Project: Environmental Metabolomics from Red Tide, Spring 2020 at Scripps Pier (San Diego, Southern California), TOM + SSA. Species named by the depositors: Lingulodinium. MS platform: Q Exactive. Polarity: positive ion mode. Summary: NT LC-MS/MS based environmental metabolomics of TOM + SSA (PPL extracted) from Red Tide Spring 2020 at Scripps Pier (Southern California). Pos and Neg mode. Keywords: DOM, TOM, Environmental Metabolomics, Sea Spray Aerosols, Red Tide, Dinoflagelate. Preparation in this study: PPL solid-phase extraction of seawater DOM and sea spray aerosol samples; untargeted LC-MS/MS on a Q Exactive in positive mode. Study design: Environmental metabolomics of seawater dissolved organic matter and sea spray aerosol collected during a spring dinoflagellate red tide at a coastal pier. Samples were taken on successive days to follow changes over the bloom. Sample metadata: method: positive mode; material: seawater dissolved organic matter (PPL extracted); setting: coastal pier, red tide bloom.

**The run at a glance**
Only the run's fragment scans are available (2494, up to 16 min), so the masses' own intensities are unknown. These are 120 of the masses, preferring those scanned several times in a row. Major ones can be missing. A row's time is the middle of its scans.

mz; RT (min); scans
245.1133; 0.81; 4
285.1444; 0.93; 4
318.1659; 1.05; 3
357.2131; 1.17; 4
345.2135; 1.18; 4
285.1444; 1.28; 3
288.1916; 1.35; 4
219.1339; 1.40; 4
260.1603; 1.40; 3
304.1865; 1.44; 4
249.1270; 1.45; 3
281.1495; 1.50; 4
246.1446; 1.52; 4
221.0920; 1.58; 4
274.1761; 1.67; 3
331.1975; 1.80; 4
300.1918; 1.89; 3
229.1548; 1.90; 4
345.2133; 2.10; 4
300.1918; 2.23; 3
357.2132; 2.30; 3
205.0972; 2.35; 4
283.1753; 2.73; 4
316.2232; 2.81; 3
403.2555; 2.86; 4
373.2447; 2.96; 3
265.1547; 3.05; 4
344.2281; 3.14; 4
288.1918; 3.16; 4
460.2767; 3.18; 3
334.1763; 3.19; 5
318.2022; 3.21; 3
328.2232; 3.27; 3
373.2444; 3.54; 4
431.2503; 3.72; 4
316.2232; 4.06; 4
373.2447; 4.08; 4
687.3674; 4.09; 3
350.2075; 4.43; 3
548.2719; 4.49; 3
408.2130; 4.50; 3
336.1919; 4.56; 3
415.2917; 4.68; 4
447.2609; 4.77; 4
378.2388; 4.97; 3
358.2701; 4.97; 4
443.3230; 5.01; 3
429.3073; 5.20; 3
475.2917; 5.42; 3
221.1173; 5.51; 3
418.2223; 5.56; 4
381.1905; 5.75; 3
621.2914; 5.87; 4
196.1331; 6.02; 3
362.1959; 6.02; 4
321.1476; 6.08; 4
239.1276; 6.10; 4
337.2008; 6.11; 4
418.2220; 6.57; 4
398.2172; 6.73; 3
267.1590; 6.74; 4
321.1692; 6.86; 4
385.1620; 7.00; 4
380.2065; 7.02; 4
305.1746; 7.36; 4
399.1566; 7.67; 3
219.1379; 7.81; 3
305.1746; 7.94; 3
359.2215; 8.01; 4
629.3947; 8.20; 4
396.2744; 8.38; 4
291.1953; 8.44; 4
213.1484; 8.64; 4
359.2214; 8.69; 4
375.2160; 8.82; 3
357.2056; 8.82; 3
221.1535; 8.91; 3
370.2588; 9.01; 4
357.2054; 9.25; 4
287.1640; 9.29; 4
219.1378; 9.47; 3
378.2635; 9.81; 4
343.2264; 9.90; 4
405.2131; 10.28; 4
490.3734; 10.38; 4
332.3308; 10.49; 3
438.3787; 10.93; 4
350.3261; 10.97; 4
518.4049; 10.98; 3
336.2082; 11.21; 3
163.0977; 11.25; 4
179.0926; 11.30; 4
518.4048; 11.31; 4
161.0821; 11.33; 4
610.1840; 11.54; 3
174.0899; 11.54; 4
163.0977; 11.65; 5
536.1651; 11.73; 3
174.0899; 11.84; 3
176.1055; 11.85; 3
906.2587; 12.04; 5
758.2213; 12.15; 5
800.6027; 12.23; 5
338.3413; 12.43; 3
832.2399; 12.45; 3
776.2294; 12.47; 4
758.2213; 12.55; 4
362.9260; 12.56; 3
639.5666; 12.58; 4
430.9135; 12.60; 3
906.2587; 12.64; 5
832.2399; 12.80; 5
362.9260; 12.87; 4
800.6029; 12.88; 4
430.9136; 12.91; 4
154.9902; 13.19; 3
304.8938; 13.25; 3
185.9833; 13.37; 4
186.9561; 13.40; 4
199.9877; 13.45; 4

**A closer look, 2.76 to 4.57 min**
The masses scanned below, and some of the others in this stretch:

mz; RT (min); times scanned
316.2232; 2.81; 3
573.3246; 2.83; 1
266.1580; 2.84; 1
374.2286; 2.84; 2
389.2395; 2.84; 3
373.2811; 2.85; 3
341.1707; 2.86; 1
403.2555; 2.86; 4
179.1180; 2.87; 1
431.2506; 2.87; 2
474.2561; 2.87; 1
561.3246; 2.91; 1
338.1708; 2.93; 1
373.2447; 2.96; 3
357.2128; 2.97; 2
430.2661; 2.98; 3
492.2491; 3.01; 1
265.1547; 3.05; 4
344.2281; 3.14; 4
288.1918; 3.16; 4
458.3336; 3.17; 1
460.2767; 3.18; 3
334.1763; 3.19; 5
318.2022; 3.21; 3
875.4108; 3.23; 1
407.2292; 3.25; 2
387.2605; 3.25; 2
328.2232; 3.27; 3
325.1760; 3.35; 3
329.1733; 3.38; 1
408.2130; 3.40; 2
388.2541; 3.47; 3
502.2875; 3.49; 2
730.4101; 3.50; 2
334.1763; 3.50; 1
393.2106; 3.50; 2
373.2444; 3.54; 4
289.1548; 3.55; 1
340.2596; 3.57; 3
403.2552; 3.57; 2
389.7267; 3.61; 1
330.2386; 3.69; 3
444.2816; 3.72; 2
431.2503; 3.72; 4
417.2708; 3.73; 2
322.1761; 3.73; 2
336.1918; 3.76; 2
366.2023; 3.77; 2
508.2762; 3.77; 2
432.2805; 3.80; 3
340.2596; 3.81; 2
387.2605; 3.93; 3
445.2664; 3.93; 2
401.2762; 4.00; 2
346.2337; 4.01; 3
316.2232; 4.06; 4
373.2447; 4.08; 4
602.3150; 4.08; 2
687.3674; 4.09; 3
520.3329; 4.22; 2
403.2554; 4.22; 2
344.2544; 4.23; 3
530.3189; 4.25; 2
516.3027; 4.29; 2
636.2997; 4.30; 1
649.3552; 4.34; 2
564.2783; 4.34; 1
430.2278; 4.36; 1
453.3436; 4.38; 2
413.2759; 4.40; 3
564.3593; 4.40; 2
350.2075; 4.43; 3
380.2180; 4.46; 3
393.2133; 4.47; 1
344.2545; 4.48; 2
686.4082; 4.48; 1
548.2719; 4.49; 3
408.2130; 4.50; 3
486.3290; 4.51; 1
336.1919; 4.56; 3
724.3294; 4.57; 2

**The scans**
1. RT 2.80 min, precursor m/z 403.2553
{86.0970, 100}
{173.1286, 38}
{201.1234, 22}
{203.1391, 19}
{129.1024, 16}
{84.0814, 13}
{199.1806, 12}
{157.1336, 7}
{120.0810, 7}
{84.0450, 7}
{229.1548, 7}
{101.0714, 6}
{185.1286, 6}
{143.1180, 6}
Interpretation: Ion formula probably C18H35N4O6+. (p = 0.60).
Assigned peaks: 229.1548 C11H21N2O3+ | 203.1391 C9H19N2O3+ | 201.1234 C9H17N2O3+ | 199.1806 C11H23N2O+ | 185.1286 C9H17N2O2+ | 173.1286 C8H17N2O2+ | 157.1336 C8H17N2O+ | 143.1180 C7H15N2O+ | 129.1024 C6H13N2O+ | 120.0810 C8H10N+ | 101.0714 C4H9N2O+ | 86.0970 C5H12N+ | 84.0814 C5H10N+ | 84.0450 C4H6NO+

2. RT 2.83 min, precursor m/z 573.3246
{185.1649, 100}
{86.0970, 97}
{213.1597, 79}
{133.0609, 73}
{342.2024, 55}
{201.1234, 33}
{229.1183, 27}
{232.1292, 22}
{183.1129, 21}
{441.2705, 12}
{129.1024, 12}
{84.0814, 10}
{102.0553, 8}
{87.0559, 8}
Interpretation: C25H45N6O9+; most likely C25H44N6O9 as [M+H]+. No structure assigned. (p = 1.00).
Assigned peaks: 441.2705 C21H37N4O6+ | 342.2024 C16H28N3O5+ | 232.1292 C9H18N3O4+ | 229.1183 C10H17N2O4+ | 213.1597 C11H21N2O2+ | 201.1234 C9H17N2O3+ | 185.1649 C10H21N2O+ | 183.1129 C9H15N2O2+ | 133.0609 C4H9N2O3+ | 129.1024 C6H13N2O+ | 102.0553 C4H8NO2+ | 87.0559 C3H7N2O+ | 86.0970 C5H12N+ | 84.0814 C5H10N+

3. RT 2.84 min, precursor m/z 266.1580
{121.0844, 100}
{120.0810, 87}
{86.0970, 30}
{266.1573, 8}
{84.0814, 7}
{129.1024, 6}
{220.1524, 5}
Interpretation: Composition C14H21N2O3+; not identified further. The selected precursor is its M+1 isotope peak. (p = 0.91)

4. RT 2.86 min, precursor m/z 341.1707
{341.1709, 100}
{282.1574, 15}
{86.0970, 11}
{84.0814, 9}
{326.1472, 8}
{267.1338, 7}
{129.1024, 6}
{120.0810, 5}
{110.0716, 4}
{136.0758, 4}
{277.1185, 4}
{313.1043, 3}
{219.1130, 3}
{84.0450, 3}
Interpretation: Ion formula probably C16H25N2O6+. This ion alone may not settle the call. (p = 0.69).
Assigned peaks: 341.1709 C16H25N2O6+ (precursor) | 326.1472 C15H22N2O6+• | 282.1574 C14H22N2O4+• | 277.1185 C14H17N2O4+ | 267.1338 C13H19N2O4+ (loss of C3H6O2) | 219.1130 C12H15N2O2+ | 136.0758 C8H10NO+ | 129.1024 C6H13N2O+ | 120.0810 C8H10N+ | 86.0970 C5H12N+ | 84.0814 C5H10N+ | 84.0450 C4H6NO+

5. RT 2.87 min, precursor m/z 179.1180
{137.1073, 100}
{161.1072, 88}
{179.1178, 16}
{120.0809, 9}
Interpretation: Composition C10H15N2O+; not identified further. (p = 1.00).
Assigned peaks: 179.1178 C10H15N2O+ (precursor) | 161.1072 C10H13N2+ (loss of H2O) | 137.1073 C8H13N2+ (loss of C2H2O) | 120.0809 C8H10N+ (loss of C2H5NO)

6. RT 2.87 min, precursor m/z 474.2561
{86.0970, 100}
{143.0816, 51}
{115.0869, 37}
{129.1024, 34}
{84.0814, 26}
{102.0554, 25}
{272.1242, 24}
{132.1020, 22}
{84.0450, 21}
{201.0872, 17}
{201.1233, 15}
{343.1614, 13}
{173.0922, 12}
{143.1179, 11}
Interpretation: Ion formula probably C20H36N5O8+. (p = 0.51).
Assigned peaks: 343.1614 C14H23N4O6+ | 272.1242 C11H18N3O5+ | 201.1233 C9H17N2O3+ | 201.0872 C8H13N2O4+ | 173.0922 C7H13N2O3+ | 143.1179 C7H15N2O+ | 143.0816 C6H11N2O2+ | 132.1020 C6H14NO2+ | 129.1024 C6H13N2O+ | 115.0869 C5H11N2O+ | 102.0554 C4H8NO2+ | 86.0970 C5H12N+ | 84.0814 C5H10N+ | 84.0450 C4H6NO+

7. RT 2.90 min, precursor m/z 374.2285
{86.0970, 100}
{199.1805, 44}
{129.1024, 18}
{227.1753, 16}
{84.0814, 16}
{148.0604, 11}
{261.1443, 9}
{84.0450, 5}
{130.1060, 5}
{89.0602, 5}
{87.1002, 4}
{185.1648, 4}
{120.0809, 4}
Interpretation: Tentatively Ile-Ile-Glu, CCC(C)C(N)C(=O)NC(C(=O)NC(CCC(=O)O)C(=O)O)C(C)CC or a related isomer (C17H31N3O6, [M+H]+). (p = 0.51).
Assigned peaks: 261.1443 C11H21N2O5+ | 227.1753 C12H23N2O2+ | 199.1805 C11H23N2O+ | 185.1648 C10H21N2O+ | 148.0604 C5H10NO4+ | 129.1024 C6H13N2O+ | 120.0809 C8H10N+ | 89.0602 C4H9O2+ | 86.0970 C5H12N+ | 84.0814 C5H10N+ | 84.0450 C4H6NO+
Candidates for C17H31N3O6 [M+H]+, with the chance of each: Ile-Ile-Glu, CCC(C)C(N)C(=O)NC(C(=O)NC(CCC(=O)O)C(=O)O)C(C)CC 16% | Leu-Leu-Glu, CC(C)CC(N)C(=O)NC(CC(C)C)C(=O)NC(CCC(=O)O)C(=O)O 10% | Ile-Leu-Glu, CCC(C)C(N)C(=O)NC(CC(C)C)C(=O)NC(CCC(=O)O)C(=O)O 7% | Leu-Ile-Glu, CCC(C)C(NC(=O)C(N)CC(C)C)C(=O)NC(CCC(=O)O)C(=O)O 5% | not listed 62%

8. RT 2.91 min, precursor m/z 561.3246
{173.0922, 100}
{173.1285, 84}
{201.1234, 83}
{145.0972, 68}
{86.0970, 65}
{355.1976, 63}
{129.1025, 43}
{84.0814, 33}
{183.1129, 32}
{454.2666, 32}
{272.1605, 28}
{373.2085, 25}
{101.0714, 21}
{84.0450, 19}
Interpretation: C24H45N6O9+; most likely C24H44N6O9 as [M+H]+. No structure assigned. (p = 0.96).
Assigned peaks: 454.2666 C21H36N5O6+ | 373.2085 C16H29N4O6+ | 272.1605 C12H22N3O4+ | 201.1234 C9H17N2O3+ | 183.1129 C9H15N2O2+ | 173.1285 C8H17N2O2+ | 173.0922 C7H13N2O3+ | 145.0972 C6H13N2O2+ | 129.1025 C6H13N2O+ | 101.0714 C4H9N2O+ | 86.0970 C5H12N+ | 84.0814 C5H10N+ | 84.0450 C4H6NO+

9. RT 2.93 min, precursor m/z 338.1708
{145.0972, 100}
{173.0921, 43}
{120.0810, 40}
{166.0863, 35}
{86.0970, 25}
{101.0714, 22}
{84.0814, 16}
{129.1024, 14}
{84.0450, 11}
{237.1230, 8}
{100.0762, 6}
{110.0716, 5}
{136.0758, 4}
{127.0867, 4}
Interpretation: Tentatively Thr-Ala-Phe, CC(NC(=O)C(N)C(C)O)C(=O)NC(Cc1ccccc1)C(=O)O or a related isomer (C16H23N3O5, [M+H]+). (p = 0.52).
Assigned peaks: 237.1230 C12H17N2O3+ | 173.0921 C7H13N2O3+ | 166.0863 C9H12NO2+ | 145.0972 C6H13N2O2+ | 136.0758 C8H10NO+ | 129.1024 C6H13N2O+ | 127.0867 C6H11N2O+ | 120.0810 C8H10N+ | 110.0716 C5H8N3+ | 101.0714 C4H9N2O+ | 100.0762 C5H10NO+ | 86.0970 C5H12N+ | 84.0814 C5H10N+ | 84.0450 C4H6NO+
Candidates for C16H23N3O5 [M+H]+, with the chance of each: Thr-Ala-Phe, CC(NC(=O)C(N)C(C)O)C(=O)NC(Cc1ccccc1)C(=O)O 27% | Ala-Thr-Phe, CC(N)C(=O)NC(C(=O)NC(Cc1ccccc1)C(=O)O)C(C)O 5% | not listed 68%

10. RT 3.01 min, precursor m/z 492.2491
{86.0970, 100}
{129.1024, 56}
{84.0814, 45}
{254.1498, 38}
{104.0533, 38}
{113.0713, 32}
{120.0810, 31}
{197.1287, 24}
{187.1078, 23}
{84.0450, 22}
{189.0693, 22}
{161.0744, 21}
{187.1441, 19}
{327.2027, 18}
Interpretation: C20H38N5O7S+; most likely C20H37N5O7S as [M+H]+. No structure assigned. (p = 0.97).
Assigned peaks: 327.2027 C15H27N4O4+ | 254.1498 C12H20N3O3+ | 197.1287 C10H17N2O2+ | 187.1441 C9H19N2O2+ | 187.1078 C8H15N2O3+ | 161.0744 C6H13N2OS+ | 129.1024 C6H13N2O+ | 120.0810 C8H10N+ | 113.0713 C5H9N2O+ | 104.0533 C4H10NS+ | 86.0970 C5H12N+ | 84.0814 C5H10N+ | 84.0450 C4H6NO+

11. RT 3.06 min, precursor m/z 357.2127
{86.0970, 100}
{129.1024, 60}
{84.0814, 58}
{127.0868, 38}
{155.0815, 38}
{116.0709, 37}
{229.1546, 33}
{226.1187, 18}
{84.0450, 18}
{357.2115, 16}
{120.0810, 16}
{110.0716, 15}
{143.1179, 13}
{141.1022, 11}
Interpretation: C16H29N4O5+; most likely C16H28N4O5 as [M+H]+. No structure assigned. (p = 0.85).
Assigned peaks: 357.2115 C16H29N4O5+ (precursor) | 229.1546 C11H21N2O3+ | 226.1187 C10H16N3O3+ | 155.0815 C7H11N2O2+ | 143.1179 C7H15N2O+ | 141.1022 C7H13N2O+ | 129.1024 C6H13N2O+ | 127.0868 C6H11N2O+ | 120.0810 C8H10N+ | 116.0709 C5H10NO2+ | 110.0716 C5H8N3+ | 86.0970 C5H12N+ | 84.0814 C5H10N+ | 84.0450 C4H6NO+

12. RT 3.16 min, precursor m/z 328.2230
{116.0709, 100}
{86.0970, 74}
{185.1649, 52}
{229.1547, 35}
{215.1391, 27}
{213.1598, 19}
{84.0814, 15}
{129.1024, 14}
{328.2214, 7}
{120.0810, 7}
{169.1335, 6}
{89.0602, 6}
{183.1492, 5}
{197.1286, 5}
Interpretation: C16H30N3O4+; most likely C16H29N3O4 as [M+H]+. No structure assigned. (p = 0.96).
Assigned peaks: 328.2214 C16H30N3O4+ (precursor) | 229.1547 C11H21N2O3+ (loss of C5H9NO) | 215.1391 C10H19N2O3+ | 213.1598 C11H21N2O2+ | 197.1286 C10H17N2O2+ | 185.1649 C10H21N2O+ | 183.1492 C10H19N2O+ | 169.1335 C9H17N2O+ | 129.1024 C6H13N2O+ | 120.0810 C8H10N+ | 116.0709 C5H10NO2+ | 86.0970 C5H12N+ | 84.0814 C5H10N+

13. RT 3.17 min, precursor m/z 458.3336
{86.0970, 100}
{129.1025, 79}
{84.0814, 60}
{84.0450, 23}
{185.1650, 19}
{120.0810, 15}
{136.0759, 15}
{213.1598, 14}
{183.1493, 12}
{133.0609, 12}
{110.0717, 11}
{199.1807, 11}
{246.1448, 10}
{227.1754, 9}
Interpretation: C22H44N5O5+; most likely C22H43N5O5 as [M+H]+. No structure assigned. (p = 0.95).
Assigned peaks: 246.1448 C10H20N3O4+ | 227.1754 C12H23N2O2+ | 213.1598 C11H21N2O2+ | 199.1807 C11H23N2O+ | 185.1650 C10H21N2O+ | 183.1493 C10H19N2O+ | 136.0759 C8H10NO+ | 133.0609 C4H9N2O3+ | 129.1025 C6H13N2O+ | 120.0810 C8H10N+ | 110.0717 C5H8N3+ | 86.0970 C5H12N+ | 84.0814 C5H10N+ | 84.0450 C4H6NO+

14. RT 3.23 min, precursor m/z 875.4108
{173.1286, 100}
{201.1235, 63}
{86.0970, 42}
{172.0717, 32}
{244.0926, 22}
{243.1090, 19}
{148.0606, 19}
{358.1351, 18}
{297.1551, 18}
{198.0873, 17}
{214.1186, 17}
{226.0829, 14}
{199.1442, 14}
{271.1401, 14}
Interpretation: Low-mass fragments fit 173.1286 C8H17N2O2+, 172.0717 C6H10N3O3+, 148.0606 C5H10NO4+, 86.0970 C5H12N+. No formula scored well. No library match.

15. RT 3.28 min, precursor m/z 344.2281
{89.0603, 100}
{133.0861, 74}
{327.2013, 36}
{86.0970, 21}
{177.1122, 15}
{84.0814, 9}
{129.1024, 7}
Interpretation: Composition C14H34NO8+; not identified further. (p = 1.00).
Assigned peaks: 327.2013 C14H31O8+ (loss of NH3) | 177.1122 C8H17O4+ | 133.0861 C6H13O3+ | 89.0603 C4H9O2+

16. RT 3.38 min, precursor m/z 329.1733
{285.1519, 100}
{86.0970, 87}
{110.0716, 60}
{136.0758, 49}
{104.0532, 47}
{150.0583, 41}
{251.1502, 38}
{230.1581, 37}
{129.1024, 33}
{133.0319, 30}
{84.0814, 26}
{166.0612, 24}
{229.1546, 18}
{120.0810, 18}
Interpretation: Low-mass fragments fit 136.0758 C8H10NO+, 129.1024 C6H13N2O+, 120.0810 C8H10N+, 110.0716 C5H8N3+, 86.0970 C5H12N+, 84.0814 C5H10N+. No formula scored well. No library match.

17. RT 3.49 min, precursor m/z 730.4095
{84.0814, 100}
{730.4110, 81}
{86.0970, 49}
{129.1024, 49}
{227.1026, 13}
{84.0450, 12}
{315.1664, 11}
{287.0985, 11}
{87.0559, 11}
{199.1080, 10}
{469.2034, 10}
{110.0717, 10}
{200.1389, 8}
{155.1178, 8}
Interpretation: Low-mass fragments fit 155.1178 C8H15N2O+, 129.1024 C6H13N2O+, 110.0717 C5H8N3+, 87.0559 C3H7N2O+, 86.0970 C5H12N+, 84.0814 C5H10N+, 84.0450 C4H6NO+. No formula scored well. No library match.

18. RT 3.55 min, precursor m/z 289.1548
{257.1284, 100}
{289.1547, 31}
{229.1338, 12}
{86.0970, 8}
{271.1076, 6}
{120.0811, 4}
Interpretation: [M+H]+ of C16H20N2O3; best candidate, uncertain: COC(=O)c1ccc(C)cc1C1=NC(C)(C(C)C)C(=O)N1. (p = 0.62).
Assigned peaks: 289.1547 C16H21N2O3+ (precursor) | 257.1284 C15H17N2O2+ (loss of CH4O) | 229.1338 C14H17N2O+ (loss of C2H4O2) | 120.0811 C8H10N+ | 86.0970 C5H12N+
Candidates for C16H20N2O3 [M+H]+, with the chance of each: COC(=O)c1ccc(C)cc1C1=NC(C)(C(C)C)C(=O)N1 62% | Imazamethabenz methyl (meta), COC(=O)c1cc(C)ccc1C1=NC(C)(C(C)C)C(=O)N1 16% | Rollipyrrole, C=CC1=C(C)C(=O)NC1(C=C1NC(=O)C(CC)=C1C)OC 6% | CCC1=C(C)C(=O)NC1=Cc1[nH]c(C)c(C(=O)OC)c1C 4% | not listed 12%

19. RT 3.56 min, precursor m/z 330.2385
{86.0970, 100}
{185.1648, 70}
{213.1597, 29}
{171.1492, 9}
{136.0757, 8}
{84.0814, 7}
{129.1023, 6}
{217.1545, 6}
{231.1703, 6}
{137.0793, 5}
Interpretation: Tentatively Ile-Val-Val, CCC(C)C(N)C(=O)NC(C(=O)NC(C(=O)O)C(C)C)C(C)C or a related isomer (C16H31N3O4, [M+H]+). (p = 0.52).
Assigned peaks: 231.1703 C11H23N2O3+ (loss of C5H9NO) | 217.1545 C10H21N2O3+ | 213.1597 C11H21N2O2+ | 185.1648 C10H21N2O+ | 171.1492 C9H19N2O+ | 136.0757 C8H10NO+ | 129.1023 C6H13N2O+ | 86.0970 C5H12N+ | 84.0814 C5H10N+
Candidates for C16H31N3O4 [M+H]+, with the chance of each: Ile-Val-Val, CCC(C)C(N)C(=O)NC(C(=O)NC(C(=O)O)C(C)C)C(C)C 22% | Leu-Val-Val, CC(C)CC(N)C(=O)NC(C(=O)NC(C(=O)O)C(C)C)C(C)C 19% | Val-Leu-Val, CC(C)CC(NC(=O)C(N)C(C)C)C(=O)NC(C(=O)O)C(C)C 3% | not listed 56%

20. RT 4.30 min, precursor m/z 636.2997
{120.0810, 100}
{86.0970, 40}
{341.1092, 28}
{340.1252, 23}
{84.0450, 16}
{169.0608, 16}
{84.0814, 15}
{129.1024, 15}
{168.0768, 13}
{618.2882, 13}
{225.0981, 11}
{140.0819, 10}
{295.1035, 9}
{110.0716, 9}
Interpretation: Low-mass fragments fit 169.0608 C7H9N2O3+, 168.0768 C7H10N3O2+, 140.0819 C6H10N3O+, 129.1024 C6H13N2O+, 120.0810 C8H10N+, 110.0716 C5H8N3+, 86.0970 C5H12N+, 84.0814 C5H10N+, 84.0450 C4H6NO+. No formula scored well. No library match.

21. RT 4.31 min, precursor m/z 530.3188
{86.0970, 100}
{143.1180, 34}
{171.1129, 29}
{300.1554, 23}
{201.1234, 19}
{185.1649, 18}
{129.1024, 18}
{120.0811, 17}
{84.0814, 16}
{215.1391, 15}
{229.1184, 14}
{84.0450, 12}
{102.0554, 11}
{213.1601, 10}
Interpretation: C24H44N5O8+; most likely C24H43N5O8 as [M+H]+. No structure assigned. (p = 0.81).
Assigned peaks: 300.1554 C13H22N3O5+ | 229.1184 C10H17N2O4+ | 215.1391 C10H19N2O3+ | 213.1601 C11H21N2O2+ | 201.1234 C9H17N2O3+ | 185.1649 C10H21N2O+ | 171.1129 C8H15N2O2+ | 143.1180 C7H15N2O+ | 129.1024 C6H13N2O+ | 120.0811 C8H10N+ | 102.0554 C4H8NO2+ | 86.0970 C5H12N+ | 84.0814 C5H10N+ | 84.0450 C4H6NO+

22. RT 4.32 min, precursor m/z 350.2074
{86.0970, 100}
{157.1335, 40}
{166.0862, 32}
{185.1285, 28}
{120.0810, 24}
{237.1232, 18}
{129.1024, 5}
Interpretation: [M+H]+ of C18H27N3O4; probably Ile-Ala-Phe, CCC(C)C(N)C(=O)NC(C)C(=O)NC(Cc1ccccc1)C(=O)O or a near isomer. (p = 0.73).
Assigned peaks: 237.1232 C12H17N2O3+ | 185.1285 C9H17N2O2+ | 166.0862 C9H12NO2+ | 157.1335 C8H17N2O+ | 129.1024 C6H13N2O+ | 120.0810 C8H10N+ | 86.0970 C5H12N+

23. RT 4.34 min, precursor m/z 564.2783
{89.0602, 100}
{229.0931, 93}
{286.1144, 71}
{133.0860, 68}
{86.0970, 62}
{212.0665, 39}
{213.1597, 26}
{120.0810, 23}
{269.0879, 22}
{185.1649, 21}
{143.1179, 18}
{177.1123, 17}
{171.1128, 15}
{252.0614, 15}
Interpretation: Low-mass fragments fit 171.1128 C8H15N2O2+, 143.1179 C7H15N2O+, 133.0860 C6H13O3+, 120.0810 C8H10N+, 89.0602 C4H9O2+, 86.0970 C5H12N+. No formula scored well. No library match.

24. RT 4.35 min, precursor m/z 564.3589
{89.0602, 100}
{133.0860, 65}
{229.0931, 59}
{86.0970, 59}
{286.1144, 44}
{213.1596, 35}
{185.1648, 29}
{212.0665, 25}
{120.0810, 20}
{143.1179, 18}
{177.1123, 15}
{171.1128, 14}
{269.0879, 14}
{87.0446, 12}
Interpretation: Ion formula probably C24H54NO13+. (p = 0.75).
Assigned peaks: 286.1144 C9H20NO9+ | 269.0879 C9H17O9+ | 177.1123 C8H17O4+ | 133.0860 C6H13O3+ | 89.0602 C4H9O2+ | 87.0446 C4H7O2+

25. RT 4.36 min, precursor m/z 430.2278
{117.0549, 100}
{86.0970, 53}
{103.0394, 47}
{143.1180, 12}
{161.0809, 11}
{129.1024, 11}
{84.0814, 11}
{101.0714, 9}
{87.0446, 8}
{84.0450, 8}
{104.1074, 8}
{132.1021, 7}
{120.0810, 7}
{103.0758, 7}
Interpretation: Low-mass fragments fit 161.0809 C7H13O4+, 143.1180 C7H15N2O+, 132.1021 C6H14NO2+, 129.1024 C6H13N2O+, 120.0810 C8H10N+, 117.0549 C5H9O3+, 104.1074 C5H14NO+, 103.0758 C5H11O2+, 103.0394 C4H7O3+, 101.0714 C4H9N2O+, 87.0446 C4H7O2+, 86.0970 C5H12N+, 84.0814 C5H10N+, 84.0450 C4H6NO+. Candidate ion formulas, none certain: C18H32N5O7+ 0.17. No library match.

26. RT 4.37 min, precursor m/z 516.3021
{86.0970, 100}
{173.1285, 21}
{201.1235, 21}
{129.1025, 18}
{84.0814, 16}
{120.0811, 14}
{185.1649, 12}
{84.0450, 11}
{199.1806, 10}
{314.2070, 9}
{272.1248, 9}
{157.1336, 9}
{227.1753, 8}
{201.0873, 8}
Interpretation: C23H42N5O8+; most likely C23H41N5O8 as [M+H]+. No structure assigned. (p = 0.71).
Assigned peaks: 314.2070 C15H28N3O4+ | 272.1248 C11H18N3O5+ | 227.1753 C12H23N2O2+ | 201.1235 C9H17N2O3+ | 201.0873 C8H13N2O4+ | 199.1806 C11H23N2O+ | 185.1649 C10H21N2O+ | 173.1285 C8H17N2O2+ | 157.1336 C8H17N2O+ | 129.1025 C6H13N2O+ | 120.0811 C8H10N+ | 86.0970 C5H12N+ | 84.0814 C5H10N+ | 84.0450 C4H6NO+

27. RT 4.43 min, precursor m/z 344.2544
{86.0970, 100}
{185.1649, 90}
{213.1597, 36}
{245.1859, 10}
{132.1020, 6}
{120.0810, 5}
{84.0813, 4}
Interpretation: Tentatively Val-Leu-Ile, CCC(C)C(NC(=O)C(CC(C)C)NC(=O)C(N)C(C)C)C(=O)O or a related isomer (C17H33N3O4, [M+H]+). (p = 0.51).
Assigned peaks: 245.1859 C12H25N2O3+ (loss of C5H9NO) | 213.1597 C11H21N2O2+ | 185.1649 C10H21N2O+ | 132.1020 C6H14NO2+ | 120.0810 C8H10N+ | 86.0970 C5H12N+ | 84.0813 C5H10N+

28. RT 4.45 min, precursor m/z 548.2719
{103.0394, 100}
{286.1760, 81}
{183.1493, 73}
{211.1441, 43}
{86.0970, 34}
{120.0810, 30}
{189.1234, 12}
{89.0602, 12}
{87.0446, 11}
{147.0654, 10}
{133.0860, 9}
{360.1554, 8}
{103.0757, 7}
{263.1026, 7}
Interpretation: C26H38N5O8+; most likely C26H37N5O8 as [M+H]+. No structure assigned. (p = 0.81).
Assigned peaks: 360.1554 C18H22N3O5+ | 286.1760 C13H24N3O4+ | 263.1026 C13H15N2O4+ | 211.1441 C11H19N2O2+ | 189.1234 C8H17N2O3+ | 183.1493 C10H19N2O+ | 147.0654 C6H11O4+ | 133.0860 C6H13O3+ | 120.0810 C8H10N+ | 103.0757 C5H11O2+ | 103.0394 C4H7O3+ | 89.0602 C4H9O2+ | 87.0446 C4H7O2+ | 86.0970 C5H12N+

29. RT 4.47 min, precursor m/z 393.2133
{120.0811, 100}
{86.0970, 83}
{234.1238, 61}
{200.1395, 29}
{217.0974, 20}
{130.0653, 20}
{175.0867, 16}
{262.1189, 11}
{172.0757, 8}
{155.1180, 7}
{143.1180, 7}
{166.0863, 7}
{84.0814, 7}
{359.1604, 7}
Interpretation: Tentatively Asn-Phe-Leu, CC(C)CC(NC(=O)C(Cc1ccccc1)NC(=O)C(N)CC(N)=O)C(=O)O or a related isomer (C19H28N4O5, [M+H]+). (p = 0.52). Class: Polypeptides.
Assigned peaks: 262.1189 C13H16N3O3+ | 234.1238 C12H16N3O2+ | 217.0974 C12H13N2O2+ | 200.1395 C9H18N3O2+ | 175.0867 C10H11N2O+ | 172.0757 C11H10NO+ | 166.0863 C9H12NO2+ | 155.1180 C8H15N2O+ | 143.1180 C7H15N2O+ | 130.0653 C9H8N+ | 120.0811 C8H10N+ | 86.0970 C5H12N+ | 84.0814 C5H10N+
Candidates for C19H28N4O5 [M+H]+, with the chance of each: Asn-Phe-Leu, CC(C)CC(NC(=O)C(Cc1ccccc1)NC(=O)C(N)CC(N)=O)C(=O)O 32% | Asn-Phe-Ile, CCC(C)C(NC(=O)C(Cc1ccccc1)NC(=O)C(N)CC(N)=O)C(=O)O 9% | not listed 59%

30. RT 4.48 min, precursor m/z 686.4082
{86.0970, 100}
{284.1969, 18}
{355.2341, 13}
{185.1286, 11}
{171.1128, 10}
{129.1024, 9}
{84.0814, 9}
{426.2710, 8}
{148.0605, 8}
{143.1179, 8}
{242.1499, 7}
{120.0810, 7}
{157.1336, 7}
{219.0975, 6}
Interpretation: C31H56N7O10+; most likely C31H55N7O10 as [M+H]+. No structure assigned. (p = 0.82).
Assigned peaks: 284.1969 C14H26N3O3+ | 242.1499 C11H20N3O3+ | 219.0975 C8H15N2O5+ | 185.1286 C9H17N2O2+ | 171.1128 C8H15N2O2+ | 157.1336 C8H17N2O+ | 148.0605 C5H10NO4+ | 143.1179 C7H15N2O+ | 129.1024 C6H13N2O+ | 120.0810 C8H10N+ | 86.0970 C5H12N+ | 84.0814 C5H10N+

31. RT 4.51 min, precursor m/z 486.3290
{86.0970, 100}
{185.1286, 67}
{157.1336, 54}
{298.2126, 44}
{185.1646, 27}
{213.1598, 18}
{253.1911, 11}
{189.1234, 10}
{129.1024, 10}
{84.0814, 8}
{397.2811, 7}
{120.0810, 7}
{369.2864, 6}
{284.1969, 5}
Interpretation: Tentatively CCC(C)C(N)C(=O)NC(C)C(=O)NC(C)C(=O)NC(CC(C)C)C(=O)NC(C(=O)O)C(C)C or a related isomer (C23H43N5O6, [M+H]+). (p = 0.51).
Assigned peaks: 397.2811 C20H37N4O4+ (loss of C3H7NO2) | 369.2864 C19H37N4O3+ | 298.2126 C15H28N3O3+ | 284.1969 C14H26N3O3+ | 253.1911 C14H25N2O2+ | 213.1598 C11H21N2O2+ | 189.1234 C8H17N2O3+ | 185.1646 C10H21N2O+ | 185.1286 C9H17N2O2+ | 157.1336 C8H17N2O+ | 129.1024 C6H13N2O+ | 120.0810 C8H10N+ | 86.0970 C5H12N+ | 84.0814 C5H10N+

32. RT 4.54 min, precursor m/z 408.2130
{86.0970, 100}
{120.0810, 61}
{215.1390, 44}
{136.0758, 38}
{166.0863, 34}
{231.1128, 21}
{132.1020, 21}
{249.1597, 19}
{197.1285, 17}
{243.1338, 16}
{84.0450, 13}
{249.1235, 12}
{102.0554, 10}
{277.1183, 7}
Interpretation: C20H30N3O6+; most likely C20H29N3O6 as [M+H]+. No structure assigned. (p = 0.99). Class: Polypeptides.
Assigned peaks: 277.1183 C14H17N2O4+ | 249.1597 C14H21N2O2+ | 249.1235 C13H17N2O3+ | 243.1338 C11H19N2O4+ | 231.1128 C13H15N2O2+ | 215.1390 C10H19N2O3+ | 197.1285 C10H17N2O2+ | 166.0863 C9H12NO2+ | 136.0758 C8H10NO+ | 132.1020 C6H14NO2+ | 120.0810 C8H10N+ | 102.0554 C4H8NO2+ | 86.0970 C5H12N+ | 84.0450 C4H6NO+
Candidates for C20H29N3O6 [M+H]+, with the chance of each: Glu-Leu-Phe, CC(C)CC(NC(=O)C(N)CCC(=O)O)C(=O)NC(Cc1ccccc1)C(=O)O 8% | Glu-Ile-Phe, CCC(C)C(NC(=O)C(N)CCC(=O)O)C(=O)NC(Cc1ccccc1)C(=O)O 3% | not listed 89%

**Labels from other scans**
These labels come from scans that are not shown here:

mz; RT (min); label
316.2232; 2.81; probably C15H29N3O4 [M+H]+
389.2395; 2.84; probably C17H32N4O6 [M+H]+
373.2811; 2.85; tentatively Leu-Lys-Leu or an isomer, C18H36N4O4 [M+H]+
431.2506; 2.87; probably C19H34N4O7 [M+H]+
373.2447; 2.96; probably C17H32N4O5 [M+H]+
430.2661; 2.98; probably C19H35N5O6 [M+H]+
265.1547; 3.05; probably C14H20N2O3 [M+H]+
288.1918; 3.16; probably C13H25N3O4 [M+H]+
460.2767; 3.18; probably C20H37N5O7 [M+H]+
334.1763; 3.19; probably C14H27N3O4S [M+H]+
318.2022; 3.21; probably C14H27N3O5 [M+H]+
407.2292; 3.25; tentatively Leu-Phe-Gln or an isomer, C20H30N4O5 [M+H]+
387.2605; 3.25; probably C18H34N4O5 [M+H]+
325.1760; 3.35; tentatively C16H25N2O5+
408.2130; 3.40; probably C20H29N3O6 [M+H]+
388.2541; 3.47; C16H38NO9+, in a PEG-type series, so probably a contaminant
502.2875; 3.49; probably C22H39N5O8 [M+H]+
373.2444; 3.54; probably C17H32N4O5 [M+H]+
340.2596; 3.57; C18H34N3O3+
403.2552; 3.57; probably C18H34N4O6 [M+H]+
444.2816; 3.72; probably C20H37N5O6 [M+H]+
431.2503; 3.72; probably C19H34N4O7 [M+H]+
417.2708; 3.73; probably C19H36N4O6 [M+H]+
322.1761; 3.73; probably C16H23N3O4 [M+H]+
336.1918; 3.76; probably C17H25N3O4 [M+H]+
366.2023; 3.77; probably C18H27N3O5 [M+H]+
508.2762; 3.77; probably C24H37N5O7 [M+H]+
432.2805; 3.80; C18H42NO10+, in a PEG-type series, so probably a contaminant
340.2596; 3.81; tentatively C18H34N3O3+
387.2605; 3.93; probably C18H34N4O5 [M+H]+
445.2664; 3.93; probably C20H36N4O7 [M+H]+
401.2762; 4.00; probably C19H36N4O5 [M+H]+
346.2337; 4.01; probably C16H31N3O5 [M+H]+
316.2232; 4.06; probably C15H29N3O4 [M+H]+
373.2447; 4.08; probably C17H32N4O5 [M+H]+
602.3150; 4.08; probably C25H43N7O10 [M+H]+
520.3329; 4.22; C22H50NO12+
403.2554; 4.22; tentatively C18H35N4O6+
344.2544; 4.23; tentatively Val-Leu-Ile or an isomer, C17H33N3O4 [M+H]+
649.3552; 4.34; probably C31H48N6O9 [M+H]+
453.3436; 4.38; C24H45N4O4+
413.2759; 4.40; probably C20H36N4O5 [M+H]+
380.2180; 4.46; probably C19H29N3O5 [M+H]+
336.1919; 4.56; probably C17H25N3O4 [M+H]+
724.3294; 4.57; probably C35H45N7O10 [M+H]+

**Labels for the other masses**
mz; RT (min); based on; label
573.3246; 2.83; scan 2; probably C25H44N6O9 [M+H]+
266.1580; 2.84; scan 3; perhaps an isotope peak of C14H21N2O3+
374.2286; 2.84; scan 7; tentatively Ile-Ile-Glu or an isomer, C17H31N3O6 [M+H]+
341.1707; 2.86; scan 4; tentatively C16H25N2O6+
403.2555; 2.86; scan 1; tentatively C18H35N4O6+
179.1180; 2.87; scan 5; C10H15N2O+
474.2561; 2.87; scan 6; tentatively C20H36N5O8+
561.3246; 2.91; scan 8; probably C24H44N6O9 [M+H]+
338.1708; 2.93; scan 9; tentatively Thr-Ala-Phe or an isomer, C16H23N3O5 [M+H]+
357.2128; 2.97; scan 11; probably C16H28N4O5 [M+H]+
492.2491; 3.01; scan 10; probably C20H37N5O7S [M+H]+
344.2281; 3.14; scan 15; C14H34NO8+, in a PEG-type series, so probably a contaminant
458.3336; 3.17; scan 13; probably C22H43N5O5 [M+H]+
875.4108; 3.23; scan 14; unlabelled
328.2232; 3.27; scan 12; probably C16H29N3O4 [M+H]+
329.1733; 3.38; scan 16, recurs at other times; unlabelled (perhaps background, or a peak's tail)
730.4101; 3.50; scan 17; unlabelled
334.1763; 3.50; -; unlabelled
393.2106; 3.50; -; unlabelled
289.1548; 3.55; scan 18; tentatively COC(=O)c1ccc(C)cc1C1=NC(C)(C(C)C)C(=O)N1, C16H20N2O3 [M+H]+
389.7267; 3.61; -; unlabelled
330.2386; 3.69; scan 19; tentatively Ile-Val-Val or an isomer, C16H31N3O4 [M+H]+
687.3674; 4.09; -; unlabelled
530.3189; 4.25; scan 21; probably C24H43N5O8 [M+H]+
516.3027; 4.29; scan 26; probably C23H41N5O8 [M+H]+
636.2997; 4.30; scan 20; unlabelled
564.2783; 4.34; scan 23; unlabelled
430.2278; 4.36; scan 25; unlabelled
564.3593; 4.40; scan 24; tentatively C24H54NO13+
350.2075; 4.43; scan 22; likely Ile-Ala-Phe or an isomer, C18H27N3O4 [M+H]+
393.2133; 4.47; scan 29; tentatively Asn-Phe-Leu or an isomer, C19H28N4O5 [M+H]+
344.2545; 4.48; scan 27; tentatively Val-Leu-Ile or an isomer, C17H33N3O4 [M+H]+
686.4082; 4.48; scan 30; probably C31H55N7O10 [M+H]+
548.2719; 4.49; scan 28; probably C26H37N5O8 [M+H]+
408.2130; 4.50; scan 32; probably C20H29N3O6 [M+H]+
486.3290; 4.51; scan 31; tentatively CCC(C)C(N)C(=O)NC(C)C(=O)NC(C)C(=O)NC(CC(C)C)C(=O)NC(C(=O)O)C(C)C or an isomer, C23H43N5O6 [M+H]+